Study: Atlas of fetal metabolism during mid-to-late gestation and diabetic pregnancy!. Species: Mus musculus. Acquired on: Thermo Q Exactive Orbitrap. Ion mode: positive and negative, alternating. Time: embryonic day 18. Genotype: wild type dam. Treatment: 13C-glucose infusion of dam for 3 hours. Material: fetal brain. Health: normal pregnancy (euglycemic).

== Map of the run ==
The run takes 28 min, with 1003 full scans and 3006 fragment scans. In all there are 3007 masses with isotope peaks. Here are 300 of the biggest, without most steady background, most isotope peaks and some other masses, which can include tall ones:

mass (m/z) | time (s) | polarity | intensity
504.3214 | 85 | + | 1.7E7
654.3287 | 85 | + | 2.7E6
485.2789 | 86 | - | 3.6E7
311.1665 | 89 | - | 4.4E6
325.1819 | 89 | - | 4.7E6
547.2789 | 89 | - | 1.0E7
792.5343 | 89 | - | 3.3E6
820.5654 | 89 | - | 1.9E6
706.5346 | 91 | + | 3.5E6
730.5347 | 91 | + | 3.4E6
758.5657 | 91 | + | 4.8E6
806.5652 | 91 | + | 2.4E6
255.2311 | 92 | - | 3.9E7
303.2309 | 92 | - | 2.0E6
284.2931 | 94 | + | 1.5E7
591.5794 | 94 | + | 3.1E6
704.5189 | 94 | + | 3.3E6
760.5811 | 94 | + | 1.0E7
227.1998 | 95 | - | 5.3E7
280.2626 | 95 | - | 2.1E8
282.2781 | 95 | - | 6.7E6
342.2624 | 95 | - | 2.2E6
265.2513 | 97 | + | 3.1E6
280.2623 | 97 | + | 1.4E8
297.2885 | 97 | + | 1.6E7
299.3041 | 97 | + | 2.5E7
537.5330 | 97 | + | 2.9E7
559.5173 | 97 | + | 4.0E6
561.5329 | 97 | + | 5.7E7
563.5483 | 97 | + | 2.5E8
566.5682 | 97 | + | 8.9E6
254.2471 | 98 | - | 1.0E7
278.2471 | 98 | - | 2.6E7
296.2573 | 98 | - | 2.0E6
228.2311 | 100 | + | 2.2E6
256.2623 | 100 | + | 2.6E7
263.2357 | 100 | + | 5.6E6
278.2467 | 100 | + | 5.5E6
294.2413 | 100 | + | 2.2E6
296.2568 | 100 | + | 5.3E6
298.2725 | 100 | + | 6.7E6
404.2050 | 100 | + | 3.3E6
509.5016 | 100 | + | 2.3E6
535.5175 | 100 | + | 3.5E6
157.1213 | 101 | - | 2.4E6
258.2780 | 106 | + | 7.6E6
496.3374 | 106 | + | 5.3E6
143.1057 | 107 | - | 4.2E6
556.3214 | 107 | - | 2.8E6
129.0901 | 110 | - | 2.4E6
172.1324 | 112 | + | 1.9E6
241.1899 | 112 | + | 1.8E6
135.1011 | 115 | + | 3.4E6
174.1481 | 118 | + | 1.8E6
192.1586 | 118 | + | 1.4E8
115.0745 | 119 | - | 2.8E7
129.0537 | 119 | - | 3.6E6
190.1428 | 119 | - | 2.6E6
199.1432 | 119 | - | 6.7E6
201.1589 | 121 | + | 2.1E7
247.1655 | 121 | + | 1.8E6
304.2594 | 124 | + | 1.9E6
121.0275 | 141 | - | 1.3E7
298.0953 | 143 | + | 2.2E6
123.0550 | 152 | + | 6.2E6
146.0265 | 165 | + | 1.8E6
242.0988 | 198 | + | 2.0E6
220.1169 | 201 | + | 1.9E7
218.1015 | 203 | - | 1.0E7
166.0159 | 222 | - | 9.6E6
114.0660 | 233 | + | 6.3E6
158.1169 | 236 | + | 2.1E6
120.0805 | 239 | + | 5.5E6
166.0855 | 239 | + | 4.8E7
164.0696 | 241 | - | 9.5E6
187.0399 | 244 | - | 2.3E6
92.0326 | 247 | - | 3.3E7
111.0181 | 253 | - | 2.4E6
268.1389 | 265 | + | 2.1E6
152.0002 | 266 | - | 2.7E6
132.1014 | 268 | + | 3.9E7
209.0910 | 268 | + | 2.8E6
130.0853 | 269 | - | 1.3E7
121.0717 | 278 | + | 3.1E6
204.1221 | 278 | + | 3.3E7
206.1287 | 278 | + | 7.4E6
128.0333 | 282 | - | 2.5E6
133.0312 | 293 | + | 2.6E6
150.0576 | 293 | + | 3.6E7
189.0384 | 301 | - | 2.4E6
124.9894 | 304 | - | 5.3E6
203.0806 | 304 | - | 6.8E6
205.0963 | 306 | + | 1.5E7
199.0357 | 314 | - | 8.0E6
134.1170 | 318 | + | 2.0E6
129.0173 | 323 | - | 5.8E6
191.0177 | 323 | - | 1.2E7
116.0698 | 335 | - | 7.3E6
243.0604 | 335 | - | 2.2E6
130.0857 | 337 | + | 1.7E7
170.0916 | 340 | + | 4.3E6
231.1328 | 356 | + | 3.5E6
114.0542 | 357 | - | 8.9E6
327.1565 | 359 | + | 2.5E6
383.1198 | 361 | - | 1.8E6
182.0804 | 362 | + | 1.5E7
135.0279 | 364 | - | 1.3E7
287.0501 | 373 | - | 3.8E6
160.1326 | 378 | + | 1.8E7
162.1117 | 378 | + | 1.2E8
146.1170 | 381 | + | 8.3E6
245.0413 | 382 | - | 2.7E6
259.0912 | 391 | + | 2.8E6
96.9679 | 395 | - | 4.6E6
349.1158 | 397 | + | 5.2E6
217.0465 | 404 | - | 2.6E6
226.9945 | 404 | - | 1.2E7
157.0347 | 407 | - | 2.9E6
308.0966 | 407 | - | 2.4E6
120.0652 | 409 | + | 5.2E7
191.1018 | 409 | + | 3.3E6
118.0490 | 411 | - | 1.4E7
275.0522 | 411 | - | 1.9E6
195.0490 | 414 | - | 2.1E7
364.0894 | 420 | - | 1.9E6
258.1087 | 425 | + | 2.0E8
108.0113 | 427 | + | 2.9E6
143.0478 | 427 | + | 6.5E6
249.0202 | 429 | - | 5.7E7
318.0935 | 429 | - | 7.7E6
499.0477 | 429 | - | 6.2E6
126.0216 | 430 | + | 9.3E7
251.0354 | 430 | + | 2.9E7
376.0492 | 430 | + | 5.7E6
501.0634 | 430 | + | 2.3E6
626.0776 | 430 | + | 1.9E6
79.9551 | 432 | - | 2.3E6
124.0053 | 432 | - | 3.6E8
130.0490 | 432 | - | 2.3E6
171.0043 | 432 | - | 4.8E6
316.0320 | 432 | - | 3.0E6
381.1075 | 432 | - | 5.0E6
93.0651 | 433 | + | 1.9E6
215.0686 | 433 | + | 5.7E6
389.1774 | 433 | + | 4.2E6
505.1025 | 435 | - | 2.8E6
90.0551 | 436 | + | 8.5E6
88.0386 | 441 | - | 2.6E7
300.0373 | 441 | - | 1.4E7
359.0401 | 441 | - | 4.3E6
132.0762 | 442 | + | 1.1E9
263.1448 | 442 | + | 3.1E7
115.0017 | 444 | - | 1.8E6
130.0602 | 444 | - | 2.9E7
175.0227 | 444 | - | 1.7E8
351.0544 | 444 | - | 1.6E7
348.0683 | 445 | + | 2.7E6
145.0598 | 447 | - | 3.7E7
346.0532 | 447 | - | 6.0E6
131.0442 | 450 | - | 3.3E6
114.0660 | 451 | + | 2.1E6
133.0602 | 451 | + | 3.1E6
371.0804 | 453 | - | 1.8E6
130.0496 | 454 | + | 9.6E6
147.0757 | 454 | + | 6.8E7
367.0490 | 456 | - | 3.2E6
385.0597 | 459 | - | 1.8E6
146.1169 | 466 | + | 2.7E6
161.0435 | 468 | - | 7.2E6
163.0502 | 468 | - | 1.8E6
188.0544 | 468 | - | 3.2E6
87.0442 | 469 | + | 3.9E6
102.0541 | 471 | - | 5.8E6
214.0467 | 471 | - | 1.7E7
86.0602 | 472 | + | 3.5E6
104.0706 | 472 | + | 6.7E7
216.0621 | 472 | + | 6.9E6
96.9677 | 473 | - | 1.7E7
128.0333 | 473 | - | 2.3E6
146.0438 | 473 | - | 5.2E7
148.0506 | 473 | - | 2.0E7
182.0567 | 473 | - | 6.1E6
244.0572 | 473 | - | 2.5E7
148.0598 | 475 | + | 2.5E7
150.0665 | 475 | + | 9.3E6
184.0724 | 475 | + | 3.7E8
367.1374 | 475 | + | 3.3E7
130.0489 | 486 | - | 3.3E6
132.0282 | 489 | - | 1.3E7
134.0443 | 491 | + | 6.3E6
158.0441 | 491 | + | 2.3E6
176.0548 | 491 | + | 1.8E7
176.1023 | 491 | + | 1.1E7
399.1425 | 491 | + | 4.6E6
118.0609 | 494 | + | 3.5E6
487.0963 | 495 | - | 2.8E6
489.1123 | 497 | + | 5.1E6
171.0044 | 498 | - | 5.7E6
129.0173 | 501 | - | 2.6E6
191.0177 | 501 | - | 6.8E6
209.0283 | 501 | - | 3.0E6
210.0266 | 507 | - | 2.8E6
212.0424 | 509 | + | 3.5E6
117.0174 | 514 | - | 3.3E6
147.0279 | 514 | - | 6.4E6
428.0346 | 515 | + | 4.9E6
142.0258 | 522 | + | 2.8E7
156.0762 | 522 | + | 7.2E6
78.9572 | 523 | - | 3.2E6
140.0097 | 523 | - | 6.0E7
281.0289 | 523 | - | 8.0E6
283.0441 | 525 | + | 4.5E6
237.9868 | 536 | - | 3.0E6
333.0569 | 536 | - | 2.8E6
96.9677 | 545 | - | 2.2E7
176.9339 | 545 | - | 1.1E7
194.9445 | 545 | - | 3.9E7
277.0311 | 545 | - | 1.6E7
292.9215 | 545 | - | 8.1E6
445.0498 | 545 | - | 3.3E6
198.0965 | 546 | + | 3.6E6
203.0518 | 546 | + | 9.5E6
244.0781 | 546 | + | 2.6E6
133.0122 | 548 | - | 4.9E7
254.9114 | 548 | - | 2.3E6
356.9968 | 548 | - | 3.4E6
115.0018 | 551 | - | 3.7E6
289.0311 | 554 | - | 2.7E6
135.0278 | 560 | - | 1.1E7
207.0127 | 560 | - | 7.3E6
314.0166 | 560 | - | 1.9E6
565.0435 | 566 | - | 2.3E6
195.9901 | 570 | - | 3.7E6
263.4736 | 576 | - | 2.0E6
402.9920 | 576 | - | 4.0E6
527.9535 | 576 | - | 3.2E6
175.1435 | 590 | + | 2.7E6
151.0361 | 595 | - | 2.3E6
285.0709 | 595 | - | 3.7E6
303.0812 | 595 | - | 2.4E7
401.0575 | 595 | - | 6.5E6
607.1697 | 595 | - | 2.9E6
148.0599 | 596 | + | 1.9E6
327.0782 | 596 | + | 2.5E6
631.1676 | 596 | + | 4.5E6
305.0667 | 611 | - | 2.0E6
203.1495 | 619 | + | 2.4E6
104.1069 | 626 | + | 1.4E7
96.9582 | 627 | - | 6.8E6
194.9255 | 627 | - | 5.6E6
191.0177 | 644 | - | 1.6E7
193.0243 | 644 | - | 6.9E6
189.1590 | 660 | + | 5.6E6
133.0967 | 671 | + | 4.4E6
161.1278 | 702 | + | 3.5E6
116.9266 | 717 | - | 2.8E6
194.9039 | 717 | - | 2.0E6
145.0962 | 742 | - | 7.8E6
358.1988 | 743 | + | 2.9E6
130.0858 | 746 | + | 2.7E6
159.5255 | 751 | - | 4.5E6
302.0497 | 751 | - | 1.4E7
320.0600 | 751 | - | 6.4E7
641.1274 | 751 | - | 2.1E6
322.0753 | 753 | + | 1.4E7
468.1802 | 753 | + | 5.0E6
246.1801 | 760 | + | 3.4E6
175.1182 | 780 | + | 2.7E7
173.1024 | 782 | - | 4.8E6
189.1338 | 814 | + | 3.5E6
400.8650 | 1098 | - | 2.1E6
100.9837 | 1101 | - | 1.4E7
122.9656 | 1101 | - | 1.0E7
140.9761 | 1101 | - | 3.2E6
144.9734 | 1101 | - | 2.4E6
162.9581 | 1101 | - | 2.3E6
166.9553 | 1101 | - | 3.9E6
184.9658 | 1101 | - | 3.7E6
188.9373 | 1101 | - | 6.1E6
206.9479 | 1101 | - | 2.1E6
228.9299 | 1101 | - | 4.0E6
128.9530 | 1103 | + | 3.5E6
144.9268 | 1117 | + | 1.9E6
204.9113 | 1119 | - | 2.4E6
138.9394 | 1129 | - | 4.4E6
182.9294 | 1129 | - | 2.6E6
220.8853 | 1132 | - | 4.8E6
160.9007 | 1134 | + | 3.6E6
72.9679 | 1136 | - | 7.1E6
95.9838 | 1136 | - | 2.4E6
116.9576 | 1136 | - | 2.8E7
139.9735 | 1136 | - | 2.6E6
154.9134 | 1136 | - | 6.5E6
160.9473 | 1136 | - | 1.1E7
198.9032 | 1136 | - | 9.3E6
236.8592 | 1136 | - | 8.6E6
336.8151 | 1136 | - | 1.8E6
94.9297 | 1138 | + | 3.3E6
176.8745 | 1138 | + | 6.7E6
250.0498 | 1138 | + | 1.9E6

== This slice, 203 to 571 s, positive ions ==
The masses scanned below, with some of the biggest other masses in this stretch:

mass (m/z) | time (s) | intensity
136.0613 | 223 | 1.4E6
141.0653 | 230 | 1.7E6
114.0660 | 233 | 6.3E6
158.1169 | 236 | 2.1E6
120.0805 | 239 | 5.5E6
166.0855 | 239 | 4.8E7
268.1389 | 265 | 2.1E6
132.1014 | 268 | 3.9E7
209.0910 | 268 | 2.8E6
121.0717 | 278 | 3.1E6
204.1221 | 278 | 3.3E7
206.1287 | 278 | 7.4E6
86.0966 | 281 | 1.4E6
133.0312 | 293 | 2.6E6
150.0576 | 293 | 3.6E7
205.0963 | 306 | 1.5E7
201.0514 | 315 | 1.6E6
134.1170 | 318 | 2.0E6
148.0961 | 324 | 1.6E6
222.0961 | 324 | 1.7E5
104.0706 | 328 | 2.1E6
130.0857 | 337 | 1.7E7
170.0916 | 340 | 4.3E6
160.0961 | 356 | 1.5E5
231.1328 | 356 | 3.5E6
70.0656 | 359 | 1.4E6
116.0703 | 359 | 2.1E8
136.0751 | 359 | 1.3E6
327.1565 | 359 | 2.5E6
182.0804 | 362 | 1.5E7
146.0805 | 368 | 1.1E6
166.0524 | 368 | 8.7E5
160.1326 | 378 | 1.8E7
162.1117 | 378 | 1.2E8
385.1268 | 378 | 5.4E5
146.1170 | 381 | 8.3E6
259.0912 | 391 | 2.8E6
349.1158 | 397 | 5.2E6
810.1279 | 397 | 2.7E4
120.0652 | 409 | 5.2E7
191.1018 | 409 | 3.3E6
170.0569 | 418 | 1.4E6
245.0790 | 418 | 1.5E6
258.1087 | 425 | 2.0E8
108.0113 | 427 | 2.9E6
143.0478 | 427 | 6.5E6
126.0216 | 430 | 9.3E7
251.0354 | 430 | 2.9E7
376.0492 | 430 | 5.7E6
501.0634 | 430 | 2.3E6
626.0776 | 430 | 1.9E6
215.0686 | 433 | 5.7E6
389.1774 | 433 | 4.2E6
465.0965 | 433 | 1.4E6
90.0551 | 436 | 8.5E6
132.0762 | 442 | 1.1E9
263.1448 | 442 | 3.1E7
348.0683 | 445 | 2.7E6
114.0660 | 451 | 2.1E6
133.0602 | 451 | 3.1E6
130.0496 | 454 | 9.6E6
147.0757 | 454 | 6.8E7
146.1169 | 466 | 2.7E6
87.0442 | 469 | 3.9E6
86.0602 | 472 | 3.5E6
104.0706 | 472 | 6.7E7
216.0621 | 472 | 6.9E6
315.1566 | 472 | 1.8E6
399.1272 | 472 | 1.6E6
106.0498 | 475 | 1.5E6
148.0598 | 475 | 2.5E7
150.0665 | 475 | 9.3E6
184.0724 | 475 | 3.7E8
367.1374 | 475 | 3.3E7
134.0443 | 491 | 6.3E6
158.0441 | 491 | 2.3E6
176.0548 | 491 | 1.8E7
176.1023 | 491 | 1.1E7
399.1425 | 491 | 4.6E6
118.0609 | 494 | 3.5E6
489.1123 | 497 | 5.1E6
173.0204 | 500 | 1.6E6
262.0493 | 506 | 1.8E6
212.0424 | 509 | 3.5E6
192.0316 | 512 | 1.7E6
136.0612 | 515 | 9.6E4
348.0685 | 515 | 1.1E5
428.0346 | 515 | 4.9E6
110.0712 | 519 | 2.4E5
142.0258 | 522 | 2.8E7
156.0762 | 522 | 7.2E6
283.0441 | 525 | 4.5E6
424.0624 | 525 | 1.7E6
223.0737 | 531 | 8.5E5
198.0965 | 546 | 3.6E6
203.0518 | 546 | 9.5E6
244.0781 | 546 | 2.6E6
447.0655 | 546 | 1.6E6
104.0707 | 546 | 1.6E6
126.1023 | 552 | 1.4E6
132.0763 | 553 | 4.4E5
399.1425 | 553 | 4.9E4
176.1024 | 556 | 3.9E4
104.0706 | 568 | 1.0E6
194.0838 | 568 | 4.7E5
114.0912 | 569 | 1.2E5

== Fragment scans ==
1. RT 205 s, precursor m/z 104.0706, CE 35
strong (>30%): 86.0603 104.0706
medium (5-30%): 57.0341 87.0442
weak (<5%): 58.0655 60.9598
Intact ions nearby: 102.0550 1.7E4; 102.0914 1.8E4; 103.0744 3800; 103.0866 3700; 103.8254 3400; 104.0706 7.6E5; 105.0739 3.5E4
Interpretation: Precursor loses H2O to 86.0603. Tentatively 3-aminoisobutanoic acid, CC(CN)C(=O)O or a related isomer (C4H9NO2, [M+H]+). Confidence 0.70.
Ranked candidates for C4H9NO2 [M+H]+: 3-aminoisobutanoic acid, CC(CN)C(=O)O 0.40; other 0.60

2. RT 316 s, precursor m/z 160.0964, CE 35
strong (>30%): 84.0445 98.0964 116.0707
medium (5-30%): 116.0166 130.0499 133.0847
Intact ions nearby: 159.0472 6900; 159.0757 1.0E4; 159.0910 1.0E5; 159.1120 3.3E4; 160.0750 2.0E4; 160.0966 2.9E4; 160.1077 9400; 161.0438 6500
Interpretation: C7H14NO3+; most likely C7H13NO3 as [M+H]+. No structure assigned. Confidence 0.91.
Ranked candidates for C7H13NO3 [M+H]+: 3-hydroxy-2-(prop-2-enylamino)butanoic acid, C=CCNC(C(=O)O)C(C)O 0.07; 1-(1-hydroxyethyl)pyrrolidine-2-carboxylic acid, CC(O)N1CCCC1C(=O)O 0.04; other 0.89

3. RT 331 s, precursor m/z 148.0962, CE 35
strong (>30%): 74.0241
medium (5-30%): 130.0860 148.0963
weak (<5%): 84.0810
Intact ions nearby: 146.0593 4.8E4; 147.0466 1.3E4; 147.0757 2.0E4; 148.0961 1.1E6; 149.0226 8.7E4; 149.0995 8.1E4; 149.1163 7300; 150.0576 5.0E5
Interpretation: C6H13NO3, [M+H]+: Hydroxyisoleucine or an isomer (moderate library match). C(=O)(O)C(N)C(C)C(C)O. Compound class: Organic acids and derivatives > Carboxylic acids and derivatives.

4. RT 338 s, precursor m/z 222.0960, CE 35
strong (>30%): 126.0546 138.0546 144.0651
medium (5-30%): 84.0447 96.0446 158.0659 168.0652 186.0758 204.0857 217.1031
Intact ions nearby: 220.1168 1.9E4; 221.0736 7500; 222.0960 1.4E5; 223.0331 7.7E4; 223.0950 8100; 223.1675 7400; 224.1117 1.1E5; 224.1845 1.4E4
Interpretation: Assigned product ions: 186.0758 C8H12NO4+, 168.0652 C8H10NO3+, 144.0651 C6H10NO3+, 138.0546 C7H8NO2+, 126.0546 C6H8NO2+, 84.0447 C4H6NO+. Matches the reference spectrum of N-acetylglucosamine. Formula C8H15NO6, ion [M+H]+, structure CC(O)=NC1C(O)OC(CO)C(O)C1O. Could also be N-Acetyl-D-Mannosamine (CC(O)=NC(C=O)C(O)C(O)C(O)CO).

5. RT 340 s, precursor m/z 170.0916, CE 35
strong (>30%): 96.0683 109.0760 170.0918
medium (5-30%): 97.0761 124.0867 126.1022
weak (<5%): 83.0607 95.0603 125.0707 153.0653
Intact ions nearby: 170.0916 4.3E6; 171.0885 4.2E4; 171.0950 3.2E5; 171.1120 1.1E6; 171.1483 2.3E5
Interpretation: C7H11N3O2, seen as [M+H]+. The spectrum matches 3-methylhistidine, Cn1cncc1CC(N)C(=O)O (MSI level 2). Alternative with the same formula: 1-Methyl-L-histidine (Cn1cnc(CC(N)C(=O)O)c1).

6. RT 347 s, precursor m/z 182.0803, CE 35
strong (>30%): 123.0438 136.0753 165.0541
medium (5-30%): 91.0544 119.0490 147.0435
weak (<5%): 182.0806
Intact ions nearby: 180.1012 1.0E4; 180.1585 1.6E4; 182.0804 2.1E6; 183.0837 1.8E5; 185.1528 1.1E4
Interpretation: Assigned ions: 165.0541 C9H9O3+, 136.0753 C8H10NO+, 123.0438 C7H7O2+. Neutral formula C9H11NO3 ([M+H]+); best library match Tyrosine, SMILES NC(Cc1ccc(O)cc1)C(=O)O.

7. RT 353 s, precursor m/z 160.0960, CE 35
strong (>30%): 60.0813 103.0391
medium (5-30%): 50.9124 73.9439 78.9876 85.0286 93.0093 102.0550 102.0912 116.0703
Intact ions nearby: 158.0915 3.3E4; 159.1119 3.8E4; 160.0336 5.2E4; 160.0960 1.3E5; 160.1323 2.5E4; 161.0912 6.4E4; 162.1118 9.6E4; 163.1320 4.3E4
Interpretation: Composition C7H14NO3+; not identified further. Confidence 0.99.
Ranked candidates: C[N+](C)(C)CC(O)C(=O)C=O as [M]+ (in silico) 0.22; 3-Dehydrocarnitine, C[N+](C)(C)CC(=O)CC(=O)O as [M+H]+ 0.03; other 0.75

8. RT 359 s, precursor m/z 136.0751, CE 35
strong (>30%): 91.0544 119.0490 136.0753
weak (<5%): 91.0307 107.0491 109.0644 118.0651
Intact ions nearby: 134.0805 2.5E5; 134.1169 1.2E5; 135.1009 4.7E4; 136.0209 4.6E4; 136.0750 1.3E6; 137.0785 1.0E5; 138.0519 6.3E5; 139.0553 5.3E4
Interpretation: This mass peaks at the same time as that of scan 6, whose fragments include this mass, so it may be a piece formed before the scan. Going by this scan only: Composition C8H10NO+; not identified further. Confidence 1.00.

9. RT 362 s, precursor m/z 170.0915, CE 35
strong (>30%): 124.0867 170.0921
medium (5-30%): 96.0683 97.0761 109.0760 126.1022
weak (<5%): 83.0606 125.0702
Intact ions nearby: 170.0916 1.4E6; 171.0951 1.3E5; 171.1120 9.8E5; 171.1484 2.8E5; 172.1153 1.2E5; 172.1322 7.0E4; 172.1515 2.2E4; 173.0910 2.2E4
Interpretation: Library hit: 3-methylhistidine; C7H11N3O2; [M+H]+; Cn1cncc1CC(N)C(=O)O. Alternative with the same formula: N-Methylhistidine (CNC(Cc1cnc[nH]1)C(=O)O).

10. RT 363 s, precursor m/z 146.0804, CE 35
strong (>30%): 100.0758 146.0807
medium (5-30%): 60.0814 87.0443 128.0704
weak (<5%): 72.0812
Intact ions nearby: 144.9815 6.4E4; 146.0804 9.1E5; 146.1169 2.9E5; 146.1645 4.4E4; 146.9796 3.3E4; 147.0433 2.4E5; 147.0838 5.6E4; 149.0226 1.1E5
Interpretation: C6H12NO3+; most likely C6H11NO3 as [M+H]+. No structure assigned. Confidence 0.98. Class: Carboxylic acids and derivatives.
Ranked candidates for C6H11NO3 [M+H]+: CN1CC(O)CC1C(=O)O 0.11; O=C(O)C1CCC(O)CN1 0.03; other 0.86

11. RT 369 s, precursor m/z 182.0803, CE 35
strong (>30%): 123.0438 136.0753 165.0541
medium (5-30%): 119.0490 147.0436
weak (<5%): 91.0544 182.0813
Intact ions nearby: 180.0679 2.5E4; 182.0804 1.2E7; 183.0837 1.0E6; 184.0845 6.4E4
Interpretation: Fragments: 165.0541 C9H9O3+, 136.0753 C8H10NO+. Level 2: Tyrosine | C9H11NO3 | [M+H]+ | c1cc(O)ccc1CC(N)C(=O)O Isomers are not excluded.

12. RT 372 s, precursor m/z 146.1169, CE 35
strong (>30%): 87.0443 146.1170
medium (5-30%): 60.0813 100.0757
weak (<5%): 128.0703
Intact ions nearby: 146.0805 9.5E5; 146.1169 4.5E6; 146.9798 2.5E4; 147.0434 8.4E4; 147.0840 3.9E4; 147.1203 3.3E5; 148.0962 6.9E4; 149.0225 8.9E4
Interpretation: Composition C7H16NO2+; not identified further. Confidence 1.00.
Ranked candidates for C7H16NO2 [M]+: Acetylcholine, CC(=O)OCC[N+](C)(C)C 0.42; Deoxycarnitine, C[N+](C)(C)CCCC(=O)O 0.13; other 0.45

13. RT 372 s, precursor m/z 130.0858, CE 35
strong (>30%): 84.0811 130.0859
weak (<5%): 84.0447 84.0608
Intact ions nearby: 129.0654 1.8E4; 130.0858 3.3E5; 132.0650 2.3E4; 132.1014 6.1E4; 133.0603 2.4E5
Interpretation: C6H12NO2+; most likely C6H11NO2 as [M+H]+. No structure assigned. Confidence 0.98. Class: Carboxylic acids and derivatives.
Ranked candidates for C6H11NO2 [M+H]+: Pipecolic acid, O=C(O)C1CCCCN1 0.31; other 0.69

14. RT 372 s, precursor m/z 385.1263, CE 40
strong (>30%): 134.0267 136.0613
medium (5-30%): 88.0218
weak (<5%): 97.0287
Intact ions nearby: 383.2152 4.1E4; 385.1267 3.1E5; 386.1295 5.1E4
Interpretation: Fragment formulas: 136.0613 C5H6N5+, 134.0267 C4H8NO2S+, 88.0218 C3H6NS+. S-adenosylhomocysteine, Nc1ncnc2c1ncn2C1OC(CSCCC(N)C(=O)O)C(O)C1O; C14H20N6O5S, [M+H]+. No standard was run. Confidence 0.91. Class: 5'-deoxyribonucleosides.
Ranked candidates for C14H20N6O5S [M+H]+: S-adenosylhomocysteine, Nc1ncnc2c1ncn2C1OC(CSCCC(N)C(=O)O)C(O)C1O 0.91; other 0.09

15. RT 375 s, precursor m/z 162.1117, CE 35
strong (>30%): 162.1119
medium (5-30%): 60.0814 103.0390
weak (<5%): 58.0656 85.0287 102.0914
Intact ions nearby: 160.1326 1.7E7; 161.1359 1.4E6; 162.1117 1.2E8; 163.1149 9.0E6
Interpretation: Composition C7H16NO3+; not identified further. Confidence 1.00.

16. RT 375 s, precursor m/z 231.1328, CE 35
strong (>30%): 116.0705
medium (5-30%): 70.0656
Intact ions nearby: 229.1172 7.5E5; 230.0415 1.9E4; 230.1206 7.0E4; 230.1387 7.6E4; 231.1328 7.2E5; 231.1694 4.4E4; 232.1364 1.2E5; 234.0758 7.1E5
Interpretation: Composition C10H19N2O4+; not identified further. Confidence 1.00. Class: Carboxylic acids and derivatives.

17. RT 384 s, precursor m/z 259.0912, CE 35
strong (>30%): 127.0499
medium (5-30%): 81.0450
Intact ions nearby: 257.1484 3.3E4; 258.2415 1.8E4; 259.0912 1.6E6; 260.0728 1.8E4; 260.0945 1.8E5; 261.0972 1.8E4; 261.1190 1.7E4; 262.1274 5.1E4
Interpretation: Fragments: 127.0499 C5H7N2O2+, 81.0450 C4H5N2+. C10H15N2O6+; most likely C10H14N2O6 as [M+H]+. No structure assigned. Confidence 0.97.
Ranked candidates for C10H14N2O6 [M+H]+: Imidazoleacetic acid riboside, O=C(O)Cc1cn(C2OC(CO)C(O)C2O)cn1 0.45; other 0.55

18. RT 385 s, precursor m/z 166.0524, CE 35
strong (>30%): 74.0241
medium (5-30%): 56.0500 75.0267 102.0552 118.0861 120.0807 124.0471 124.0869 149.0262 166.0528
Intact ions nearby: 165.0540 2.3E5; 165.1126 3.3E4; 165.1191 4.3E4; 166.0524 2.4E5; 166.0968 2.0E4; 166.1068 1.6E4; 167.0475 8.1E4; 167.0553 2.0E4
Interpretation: Neutral formula C5H11NO3S ([M+H]+); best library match Methionine sulfoxide, SMILES CS(=O)CCC(N)C(=O)O. Belongs to Carboxylic acids and derivatives.

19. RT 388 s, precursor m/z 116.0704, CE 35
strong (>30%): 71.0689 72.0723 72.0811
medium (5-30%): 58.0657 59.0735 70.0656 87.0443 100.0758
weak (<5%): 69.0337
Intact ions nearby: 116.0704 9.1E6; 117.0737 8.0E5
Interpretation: Precursor loses CO2 to 72.0811, CH2O2 to 70.0656. C5H10NO2+; most likely C5H9NO2 as [M+H]+. No structure assigned.

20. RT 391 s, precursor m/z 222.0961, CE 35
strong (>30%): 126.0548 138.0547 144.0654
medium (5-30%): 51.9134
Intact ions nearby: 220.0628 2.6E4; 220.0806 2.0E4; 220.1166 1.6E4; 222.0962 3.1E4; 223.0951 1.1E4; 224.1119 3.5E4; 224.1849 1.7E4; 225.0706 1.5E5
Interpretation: Fragment formulas: 144.0654 C6H10NO3+, 138.0547 C7H8NO2+, 126.0548 C6H8NO2+. Composition C8H16NO6+; not identified further. Confidence 1.00. Class: Organooxygen compounds.
Ranked candidates for C8H15NO6 [M+H]+: N-acetylglucosamine, CC(=O)NC1C(O)OC(CO)C(O)C1O 0.11; N-Acetyl-D-Mannosamine, CC(=O)NC(C=O)C(O)C(O)C(O)CO 0.09; CC(=O)OC1C(CO)OC(O)C(N)C1O 0.04; other 0.76

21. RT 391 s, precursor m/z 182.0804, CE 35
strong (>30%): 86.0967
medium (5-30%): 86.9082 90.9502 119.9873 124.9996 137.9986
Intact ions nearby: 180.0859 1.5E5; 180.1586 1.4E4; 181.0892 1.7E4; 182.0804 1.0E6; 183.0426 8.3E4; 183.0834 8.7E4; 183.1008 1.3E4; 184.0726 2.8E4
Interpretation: Composition C9H12NO3+; not identified further. This scan alone may not settle the call.

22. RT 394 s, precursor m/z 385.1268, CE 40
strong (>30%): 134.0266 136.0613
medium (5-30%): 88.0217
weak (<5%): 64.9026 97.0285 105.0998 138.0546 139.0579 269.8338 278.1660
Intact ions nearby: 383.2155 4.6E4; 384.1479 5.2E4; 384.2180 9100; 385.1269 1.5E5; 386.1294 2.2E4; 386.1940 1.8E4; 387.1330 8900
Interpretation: Assigned ions: 136.0613 C5H6N5+, 134.0266 C4H8NO2S+, 88.0217 C3H6NS+. S-adenosylhomocysteine, Nc1ncnc2c1ncn2C1OC(CSCCC(N)C(=O)O)C(O)C1O; C14H20N6O5S, [M+H]+. No standard was run. Confidence 0.91.
Ranked candidates for C14H20N6O5S [M+H]+: S-adenosylhomocysteine, Nc1ncnc2c1ncn2C1OC(CSCCC(N)C(=O)O)C(O)C1O 0.91; other 0.09

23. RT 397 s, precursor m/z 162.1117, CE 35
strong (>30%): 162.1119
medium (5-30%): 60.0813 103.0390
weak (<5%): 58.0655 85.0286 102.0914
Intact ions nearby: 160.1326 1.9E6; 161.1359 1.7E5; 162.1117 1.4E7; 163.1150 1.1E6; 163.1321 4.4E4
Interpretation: Fragment formulas: 103.0390 C4H7O3+, 102.0914 C5H12NO+, 60.0813 C3H10N+. Composition C7H16NO3+; not identified further. Confidence 1.00.

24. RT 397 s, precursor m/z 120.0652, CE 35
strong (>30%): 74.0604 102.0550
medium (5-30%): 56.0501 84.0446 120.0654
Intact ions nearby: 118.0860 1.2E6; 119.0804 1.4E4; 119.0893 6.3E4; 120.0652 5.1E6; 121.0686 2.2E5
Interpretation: Assigned ions: 102.0550 C4H8NO2+, 74.0604 C3H8NO+. C4H10NO3+; most likely C4H9NO3 as [M+H]+. No structure assigned. Confidence 1.00.
Ranked candidates for C4H9NO3 [M+H]+: threonine, CC(O)C(N)C(=O)O 0.16; other 0.84

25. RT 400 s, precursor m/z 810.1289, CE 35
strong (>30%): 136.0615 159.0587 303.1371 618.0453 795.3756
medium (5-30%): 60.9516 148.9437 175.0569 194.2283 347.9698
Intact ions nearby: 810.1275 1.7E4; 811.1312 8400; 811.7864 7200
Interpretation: C23H39N7O17P3S+; most likely C23H38N7O17P3S as [M+H]+. No structure assigned. Confidence 0.94.
Ranked candidates for C23H38N7O17P3S [M+H]+: Acetyl-CoA, CC(=O)SCCNC(=O)CCNC(=O)C(O)C(C)(C)COP(=O)(O)OP(=O)(O)OCC1OC(n2cnc3c(N)ncnc32)C(O)C1OP(=O)(O)O 0.19; CC(=O)SCCNC(=O)CCNC(=O)C(O)C(C)(C)COP(=O)(O)OP(=O)(O)OCC1OC(n2cnc3c(N)ncnc32)C(OP(=O)(O)O)C1O 0.07; CC(=O)OC(C(=O)NCCC(=O)NCCS)C(C)(C)COP(=O)(O)OP(=O)(O)OCC1OC(n2cnc3c(N)ncnc32)C(O)C1OP(=O)(O)O (in silico) 0.06; CC(C)(COP(=O)(O)OP(=O)(O)OCC1OC(n2cnc3c(N)ncnc32)C(O)C1OP(=O)(O)O)C(O)C(=O)NCCC(=O)NCCSCC=O 0.03; other 0.65

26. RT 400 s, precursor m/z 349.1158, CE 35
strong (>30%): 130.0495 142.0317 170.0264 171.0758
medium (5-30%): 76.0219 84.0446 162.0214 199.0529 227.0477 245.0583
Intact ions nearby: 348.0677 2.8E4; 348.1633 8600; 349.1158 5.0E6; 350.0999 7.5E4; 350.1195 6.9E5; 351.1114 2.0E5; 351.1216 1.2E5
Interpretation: Assigned product ions: 171.0758 C7H11N2O3+, 142.0317 C6H8NOS+. C12H21N4O6S+; most likely C12H20N4O6S as [M+H]+. No structure assigned. Confidence 0.96. Class: Carboxylic acids and derivatives.

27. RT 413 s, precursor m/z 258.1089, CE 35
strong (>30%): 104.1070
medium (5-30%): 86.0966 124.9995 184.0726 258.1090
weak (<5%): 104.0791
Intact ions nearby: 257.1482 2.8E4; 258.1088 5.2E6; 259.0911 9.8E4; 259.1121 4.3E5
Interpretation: Losses: C3H6O2 (methyl acetate or propionic acid) to 184.0726. Characteristic ions: 184.0726 phosphocholine head group, 104.1070 choline. [M+H]+, C8H20NO6P, C[N+](C)(C)CCOP(=O)([O-])OCC(O)CO, Glycero-3-phosphocholine [level 2]. Class: Lipids and lipid-like molecules / Glycerophospholipids.

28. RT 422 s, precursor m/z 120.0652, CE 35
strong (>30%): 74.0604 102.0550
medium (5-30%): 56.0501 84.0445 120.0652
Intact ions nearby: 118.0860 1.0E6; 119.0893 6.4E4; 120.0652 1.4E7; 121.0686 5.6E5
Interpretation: C4H10NO3+; most likely C4H9NO3 as [M+H]+. No structure assigned. Confidence 1.00.
Ranked candidates for C4H9NO3 [M+H]+: threonine, CC(O)C(N)C(=O)O 0.16; other 0.84

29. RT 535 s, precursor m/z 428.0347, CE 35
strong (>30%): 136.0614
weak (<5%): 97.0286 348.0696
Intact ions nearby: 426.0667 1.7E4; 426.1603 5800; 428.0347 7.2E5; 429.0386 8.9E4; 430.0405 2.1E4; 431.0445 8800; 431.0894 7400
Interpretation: Tentatively Adenosine 5'-diphosphate, Nc1ncnc2c1ncn2C1OC(COP(=O)(O)OP(=O)(O)O)C(O)C1O (C10H15N5O10P2, [M+H]+). Confidence 0.69. Class: Purine nucleotides.
Ranked candidates for C10H15N5O10P2 [M+H]+: Adenosine 5'-diphosphate, Nc1ncnc2c1ncn2C1OC(COP(=O)(O)OP(=O)(O)O)C(O)C1O 0.69; Adenosine 3',5'-diphosphate, Nc1ncnc2c1ncn2C1OC(COP(=O)(O)O)C(OP(=O)(O)O)C1O 0.05; other 0.26

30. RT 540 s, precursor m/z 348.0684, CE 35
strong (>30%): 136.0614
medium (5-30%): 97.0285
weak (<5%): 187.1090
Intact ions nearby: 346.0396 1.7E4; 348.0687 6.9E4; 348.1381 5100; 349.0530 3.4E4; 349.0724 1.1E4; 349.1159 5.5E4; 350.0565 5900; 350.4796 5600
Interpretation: Tentatively adenosine 5'-monophosphate, Nc1ncnc2c1ncn2C1OC(COP(=O)(O)O)C(O)C1O (C10H14N5O7P, [M+H]+). Confidence 0.55.
Ranked candidates for C10H14N5O7P [M+H]+: adenosine 5'-monophosphate, Nc1ncnc2c1ncn2C1OC(COP(=O)(O)O)C(O)C1O 0.55; 2'-Adenylic acid, Nc1ncnc2c1ncn2C1OC(CO)C(O)C1OP(=O)(O)O 0.04; other 0.41

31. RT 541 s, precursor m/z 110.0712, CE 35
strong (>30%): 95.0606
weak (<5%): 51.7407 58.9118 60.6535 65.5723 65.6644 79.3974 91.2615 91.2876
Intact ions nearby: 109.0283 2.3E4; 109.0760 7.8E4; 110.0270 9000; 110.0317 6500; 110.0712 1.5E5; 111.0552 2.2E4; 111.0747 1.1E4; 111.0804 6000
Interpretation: Composition C5H8N3+; not identified further. This scan alone may not settle the call.

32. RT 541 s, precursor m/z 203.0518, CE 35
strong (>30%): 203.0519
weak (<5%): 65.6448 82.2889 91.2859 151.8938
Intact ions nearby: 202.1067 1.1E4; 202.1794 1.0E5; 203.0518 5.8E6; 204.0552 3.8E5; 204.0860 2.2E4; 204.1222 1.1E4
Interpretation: Tentative composition C6H12NaO6+. Another ion of the same compound would help confirm this.

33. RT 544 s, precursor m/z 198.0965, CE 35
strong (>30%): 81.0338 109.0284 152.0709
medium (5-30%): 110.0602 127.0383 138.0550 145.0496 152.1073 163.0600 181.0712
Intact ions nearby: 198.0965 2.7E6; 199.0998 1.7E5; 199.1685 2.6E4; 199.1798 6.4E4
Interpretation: Precursor loses NH3 to 181.0712, H2O + NH3 to 163.0600. Fragments: 181.0712 C6H13O6+, 163.0600 C6H11O5+, 145.0496 C6H9O4+, 127.0383 C6H7O3+, 109.0284 C6H5O2+, 81.0338 C5H5O+. [M+NH4]+ of C6H12O6; probably myo-Inositol, OC1C(O)C(O)C(O)C(O)C1O or a near isomer. Confidence 0.86.

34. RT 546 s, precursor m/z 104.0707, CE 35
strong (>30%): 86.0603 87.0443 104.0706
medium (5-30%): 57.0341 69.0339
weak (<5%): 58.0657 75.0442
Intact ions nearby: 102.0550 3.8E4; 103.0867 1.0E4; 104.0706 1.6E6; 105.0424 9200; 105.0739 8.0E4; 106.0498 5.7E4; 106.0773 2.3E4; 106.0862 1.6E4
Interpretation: Precursor loses NH3 to 87.0443, H2O to 86.0603, H2O + NH3 to 69.0339. Assigned ions: 87.0443 C4H7O2+, 86.0603 C4H8NO+, 69.0339 C4H5O+, 57.0341 C3H5O+. Likely gamma-Aminobutyric acid, NCCCC(=O)O (C4H9NO2, [M+H]+). Confidence 0.73.
Ranked candidates for C4H9NO2 [M+H]+: gamma-Aminobutyric acid, NCCCC(=O)O 0.73; other 0.27

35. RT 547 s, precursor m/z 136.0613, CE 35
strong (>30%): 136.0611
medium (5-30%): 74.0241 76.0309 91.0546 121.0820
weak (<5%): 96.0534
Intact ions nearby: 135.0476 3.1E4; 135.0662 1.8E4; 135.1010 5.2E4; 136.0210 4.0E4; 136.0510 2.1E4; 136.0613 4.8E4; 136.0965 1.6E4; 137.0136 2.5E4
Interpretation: Tentative composition C5H6N5+. The spectrum may be mixed.

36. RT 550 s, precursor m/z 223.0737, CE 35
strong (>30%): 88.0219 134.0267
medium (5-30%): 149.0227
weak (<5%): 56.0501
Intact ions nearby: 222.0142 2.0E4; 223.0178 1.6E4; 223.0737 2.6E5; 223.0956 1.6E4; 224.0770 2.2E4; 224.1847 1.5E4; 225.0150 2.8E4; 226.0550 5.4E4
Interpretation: Assigned ions: 134.0267 C4H8NO2S+, 88.0219 C3H6NS+. Likely Cystathionine, NC(CCSCC(N)C(=O)O)C(=O)O (C7H14N2O4S, [M+H]+). Confidence 0.87. Class: Carboxylic acids and derivatives.
Ranked candidates for C7H14N2O4S [M+H]+: Cystathionine, NC(CCSCC(N)C(=O)O)C(=O)O 0.87; other 0.13

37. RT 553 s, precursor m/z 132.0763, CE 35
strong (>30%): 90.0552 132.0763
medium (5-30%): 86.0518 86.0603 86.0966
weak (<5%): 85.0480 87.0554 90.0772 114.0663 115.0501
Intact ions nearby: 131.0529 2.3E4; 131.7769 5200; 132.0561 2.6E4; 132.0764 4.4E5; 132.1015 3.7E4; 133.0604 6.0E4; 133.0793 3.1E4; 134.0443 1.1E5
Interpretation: Tentatively Creatine, CN(CC(=O)O)C(=N)N (C4H9N3O2, [M+H]+). Confidence 0.68. Class: Carboxylic acids and derivatives.
Ranked candidates for C4H9N3O2 [M+H]+: Creatine, CN(CC(=O)O)C(=N)N 0.68; other 0.32

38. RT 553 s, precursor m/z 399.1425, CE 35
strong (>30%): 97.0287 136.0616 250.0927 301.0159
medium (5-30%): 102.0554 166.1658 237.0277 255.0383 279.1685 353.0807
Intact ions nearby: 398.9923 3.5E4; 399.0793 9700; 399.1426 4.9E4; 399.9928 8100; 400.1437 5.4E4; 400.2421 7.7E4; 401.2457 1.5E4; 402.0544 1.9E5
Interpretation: Low-mass fragments fit 102.0554 C4H8NO2+, 97.0287 C5H5O2+.

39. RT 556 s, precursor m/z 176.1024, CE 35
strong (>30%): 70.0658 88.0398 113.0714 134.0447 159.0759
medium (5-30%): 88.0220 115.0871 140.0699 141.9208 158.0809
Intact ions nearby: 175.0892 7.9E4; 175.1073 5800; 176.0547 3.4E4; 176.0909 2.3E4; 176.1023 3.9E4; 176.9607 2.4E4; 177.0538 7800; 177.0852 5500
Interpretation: Precursor loses NH3 to 159.0759. Likely Citrulline, NC(=O)NCCCC(N)C(=O)O (C6H13N3O3, [M+H]+). Confidence 0.73. Class: Carboxylic acids and derivatives. The spectrum may be mixed.
Ranked candidates for C6H13N3O3 [M+H]+: Citrulline, NC(=O)NCCCC(N)C(=O)O 0.73; other 0.27

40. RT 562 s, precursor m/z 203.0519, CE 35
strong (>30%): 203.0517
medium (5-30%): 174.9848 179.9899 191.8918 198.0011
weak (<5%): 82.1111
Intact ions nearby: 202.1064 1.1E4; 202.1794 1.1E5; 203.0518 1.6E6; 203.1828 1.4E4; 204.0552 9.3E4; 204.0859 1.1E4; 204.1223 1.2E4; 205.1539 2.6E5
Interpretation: This mass peaks at the same time as that of scan 33, and the two masses fit one molecule, C6H12O6, as [M+NH4]+ there and [M+Na]+ here. That would make the ion C6H12NaO6+.

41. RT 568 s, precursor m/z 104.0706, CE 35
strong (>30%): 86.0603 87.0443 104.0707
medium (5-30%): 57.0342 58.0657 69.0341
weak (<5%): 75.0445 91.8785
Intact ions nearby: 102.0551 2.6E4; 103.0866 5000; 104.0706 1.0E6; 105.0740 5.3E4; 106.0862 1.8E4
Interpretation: Precursor loses NH3 to 87.0443, H2O to 86.0603, H2O + NH3 to 69.0341. Likely gamma-Aminobutyric acid, NCCCC(=O)O (C4H9NO2, [M+H]+). Confidence 0.72.
Ranked candidates for C4H9NO2 [M+H]+: gamma-Aminobutyric acid, NCCCC(=O)O 0.72; other 0.28

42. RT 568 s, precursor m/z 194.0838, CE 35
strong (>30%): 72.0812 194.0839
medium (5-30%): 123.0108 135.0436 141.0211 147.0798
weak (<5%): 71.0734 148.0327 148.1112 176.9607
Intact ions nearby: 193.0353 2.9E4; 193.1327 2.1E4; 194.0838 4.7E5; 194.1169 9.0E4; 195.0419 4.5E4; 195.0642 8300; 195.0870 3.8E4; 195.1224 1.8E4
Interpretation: Assigned product ions: 123.0108 C3H7O3S+, 72.0812 C4H10N+. Tentative composition C7H16NO3S+. Confidence 0.77.

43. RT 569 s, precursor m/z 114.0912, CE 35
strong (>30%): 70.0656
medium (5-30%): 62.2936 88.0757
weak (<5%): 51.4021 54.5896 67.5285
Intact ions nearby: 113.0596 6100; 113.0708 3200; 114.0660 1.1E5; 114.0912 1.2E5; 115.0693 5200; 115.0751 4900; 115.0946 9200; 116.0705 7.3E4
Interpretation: C6H12NO+; most likely C6H11NO as [M+H]+. No structure assigned. Confidence 0.85. The spectrum may be mixed.
Ranked candidates for C6H13NO2 [M+H-H2O]+: 4-(2-Hydroxyethyl)morpholine, OCCN1CCOCC1 0.16; other 0.84

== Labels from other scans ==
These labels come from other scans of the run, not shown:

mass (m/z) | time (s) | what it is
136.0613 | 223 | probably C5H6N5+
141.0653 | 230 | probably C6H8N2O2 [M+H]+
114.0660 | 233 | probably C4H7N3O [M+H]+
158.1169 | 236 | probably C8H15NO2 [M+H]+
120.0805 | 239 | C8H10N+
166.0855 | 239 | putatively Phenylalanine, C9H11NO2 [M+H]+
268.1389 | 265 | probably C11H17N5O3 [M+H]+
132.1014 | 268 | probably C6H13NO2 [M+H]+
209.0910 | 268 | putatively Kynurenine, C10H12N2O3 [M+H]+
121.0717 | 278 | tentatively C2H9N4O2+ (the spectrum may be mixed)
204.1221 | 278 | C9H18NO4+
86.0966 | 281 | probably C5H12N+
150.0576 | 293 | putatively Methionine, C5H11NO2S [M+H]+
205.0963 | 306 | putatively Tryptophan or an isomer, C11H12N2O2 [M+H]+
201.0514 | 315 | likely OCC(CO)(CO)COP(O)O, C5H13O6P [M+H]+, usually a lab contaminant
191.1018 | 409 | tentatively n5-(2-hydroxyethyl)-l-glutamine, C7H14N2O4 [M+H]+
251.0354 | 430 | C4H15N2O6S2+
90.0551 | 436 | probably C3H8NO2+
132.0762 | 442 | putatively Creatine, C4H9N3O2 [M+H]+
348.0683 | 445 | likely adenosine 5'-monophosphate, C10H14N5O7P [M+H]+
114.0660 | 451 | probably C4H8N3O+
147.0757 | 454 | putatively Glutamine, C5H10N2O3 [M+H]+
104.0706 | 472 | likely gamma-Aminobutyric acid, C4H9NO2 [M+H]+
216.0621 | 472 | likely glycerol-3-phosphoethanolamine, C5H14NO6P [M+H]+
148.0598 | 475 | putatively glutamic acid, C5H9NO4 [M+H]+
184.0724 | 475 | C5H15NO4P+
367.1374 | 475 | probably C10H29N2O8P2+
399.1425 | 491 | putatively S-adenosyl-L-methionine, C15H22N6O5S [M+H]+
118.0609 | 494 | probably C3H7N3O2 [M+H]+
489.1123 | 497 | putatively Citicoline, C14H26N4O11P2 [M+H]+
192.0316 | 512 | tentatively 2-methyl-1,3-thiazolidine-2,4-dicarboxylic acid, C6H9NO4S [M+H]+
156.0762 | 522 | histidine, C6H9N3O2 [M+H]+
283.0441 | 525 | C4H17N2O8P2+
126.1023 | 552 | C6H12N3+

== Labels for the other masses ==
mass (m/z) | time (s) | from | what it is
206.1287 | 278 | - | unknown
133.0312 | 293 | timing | probably [M+H-NH3]+ of the molecule that gives 150.0576 (putatively Methionine)
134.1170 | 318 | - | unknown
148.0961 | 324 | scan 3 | tentatively Hydroxyisoleucine or an isomer, C6H13NO3 [M+H]+
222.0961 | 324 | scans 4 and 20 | putatively N-acetylglucosamine or an isomer, C8H15NO6 [M+H]+
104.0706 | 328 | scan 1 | tentatively 3-aminoisobutanoic acid or an isomer, C4H9NO2 [M+H]+
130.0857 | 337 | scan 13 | probably C6H11NO2 [M+H]+
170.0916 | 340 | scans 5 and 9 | putatively 3-methylhistidine or an isomer, C7H11N3O2 [M+H]+
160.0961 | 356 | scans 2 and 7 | probably C7H13NO3 [M+H]+
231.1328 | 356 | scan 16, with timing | probably [2M+H]+ of the molecule that gives 116.0703 (C5H9NO2)
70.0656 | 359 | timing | probably an in-source fragment of the molecule that gives 116.0703 (C5H9NO2)
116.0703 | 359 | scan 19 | probably C5H9NO2 [M+H]+
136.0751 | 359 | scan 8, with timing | C8H10NO+, probably an in-source fragment of the molecule that gives 182.0804 (putatively Tyrosine)
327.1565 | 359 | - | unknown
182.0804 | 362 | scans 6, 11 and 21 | putatively Tyrosine, C9H11NO3 [M+H]+
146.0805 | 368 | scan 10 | probably C6H11NO3 [M+H]+
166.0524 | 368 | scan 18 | putatively Methionine sulfoxide, C5H11NO3S [M+H]+
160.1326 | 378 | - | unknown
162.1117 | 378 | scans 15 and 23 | C7H16NO3+
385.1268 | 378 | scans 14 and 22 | S-adenosylhomocysteine, C14H20N6O5S [M+H]+
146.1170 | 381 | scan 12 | C7H16NO2+
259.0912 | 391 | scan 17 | probably C10H14N2O6 [M+H]+
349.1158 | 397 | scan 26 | probably C12H20N4O6S [M+H]+
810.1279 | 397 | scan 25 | probably C23H38N7O17P3S [M+H]+
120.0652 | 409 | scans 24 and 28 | probably C4H9NO3 [M+H]+
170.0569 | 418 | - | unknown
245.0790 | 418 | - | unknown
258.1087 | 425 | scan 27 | putatively Glycero-3-phosphocholine, C8H20NO6P [M+H]+
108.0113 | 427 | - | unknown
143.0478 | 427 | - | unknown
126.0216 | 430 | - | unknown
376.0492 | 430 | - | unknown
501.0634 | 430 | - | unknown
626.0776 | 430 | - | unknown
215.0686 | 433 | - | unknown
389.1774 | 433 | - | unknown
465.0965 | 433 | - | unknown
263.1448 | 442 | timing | probably [2M+H]+ of the molecule that gives 132.0762 (putatively Creatine)
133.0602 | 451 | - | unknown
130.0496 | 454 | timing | probably [M+H-NH3]+ of the molecule that gives 147.0757 (putatively Glutamine)
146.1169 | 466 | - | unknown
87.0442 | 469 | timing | probably [M+H-NH3]+ of the molecule that gives 104.0706 (likely gamma-Aminobutyric acid)
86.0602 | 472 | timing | probably [M+H-H2O]+ of the molecule that gives 104.0706 (likely gamma-Aminobutyric acid)
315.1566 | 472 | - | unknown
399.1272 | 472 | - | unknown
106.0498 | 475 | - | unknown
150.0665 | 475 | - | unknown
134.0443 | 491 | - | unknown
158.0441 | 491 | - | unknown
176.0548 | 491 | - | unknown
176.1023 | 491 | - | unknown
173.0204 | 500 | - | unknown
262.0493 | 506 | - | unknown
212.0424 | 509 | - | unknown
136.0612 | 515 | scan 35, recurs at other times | tentatively C5H6N5+ (the spectrum may be mixed) (perhaps background, or a peak's tail)
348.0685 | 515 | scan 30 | tentatively adenosine 5'-monophosphate, C10H14N5O7P [M+H]+
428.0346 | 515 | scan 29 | tentatively Adenosine 5'-diphosphate, C10H15N5O10P2 [M+H]+
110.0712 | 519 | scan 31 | probably C5H8N3+
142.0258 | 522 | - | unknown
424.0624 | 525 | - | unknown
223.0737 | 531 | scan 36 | likely Cystathionine, C7H14N2O4S [M+H]+
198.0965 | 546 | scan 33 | likely myo-Inositol or an isomer, C6H12O6 [M+NH4]+
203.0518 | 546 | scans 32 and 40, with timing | probably [M+Na]+ of the molecule that gives 198.0965 (likely myo-Inositol or an isomer)
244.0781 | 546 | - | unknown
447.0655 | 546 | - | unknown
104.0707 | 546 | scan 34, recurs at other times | likely gamma-Aminobutyric acid, C4H9NO2 [M+H]+ (perhaps background, or a peak's tail)
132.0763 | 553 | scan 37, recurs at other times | tentatively Creatine, C4H9N3O2 [M+H]+ (perhaps background, or a peak's tail)
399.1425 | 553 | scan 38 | unknown
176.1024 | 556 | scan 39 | likely Citrulline, C6H13N3O3 [M+H]+ (the spectrum may be mixed)
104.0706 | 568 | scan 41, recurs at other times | likely gamma-Aminobutyric acid, C4H9NO2 [M+H]+ (perhaps background, or a peak's tail)
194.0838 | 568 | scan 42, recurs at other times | tentatively C7H16NO3S+ (perhaps background, or a peak's tail)
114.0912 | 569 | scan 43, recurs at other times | probably C6H11NO [M+H]+ (the spectrum may be mixed) (perhaps background, or a peak's tail)

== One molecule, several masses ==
- At 293 s, 2 masses probably come from one molecule, putatively Methionine (C5H11NO2S): 150.0576 [M+H]+ and 133.0312 [M+H-NH3]+.
- At 359 s, 3 masses probably come from one molecule, C5H9NO2: 116.0703 [M+H]+, 231.1328 [2M+H]+ and 70.0656 fragment.
- At 362 s, 2 masses probably come from one molecule, putatively Tyrosine (C9H11NO3): 182.0804 [M+H]+ and 136.0751 fragment.
- At 442 s, 2 masses probably come from one molecule, putatively Creatine (C4H9N3O2): 132.0762 [M+H]+ and 263.1448 [2M+H]+.
- At 454 s, 2 masses probably come from one molecule, putatively Glutamine (C5H10N2O3): 147.0757 [M+H]+ and 130.0496 [M+H-NH3]+.
- At 472 s, 3 masses probably come from one molecule, likely gamma-Aminobutyric acid (C4H9NO2): 104.0706 [M+H]+, 86.0602 [M+H-H2O]+ and 87.0442 [M+H-NH3]+.
- At 546 s, 2 masses probably come from one molecule, likely myo-Inositol or an isomer (C6H12O6): 198.0965 [M+NH4]+ and 203.0518 [M+Na]+.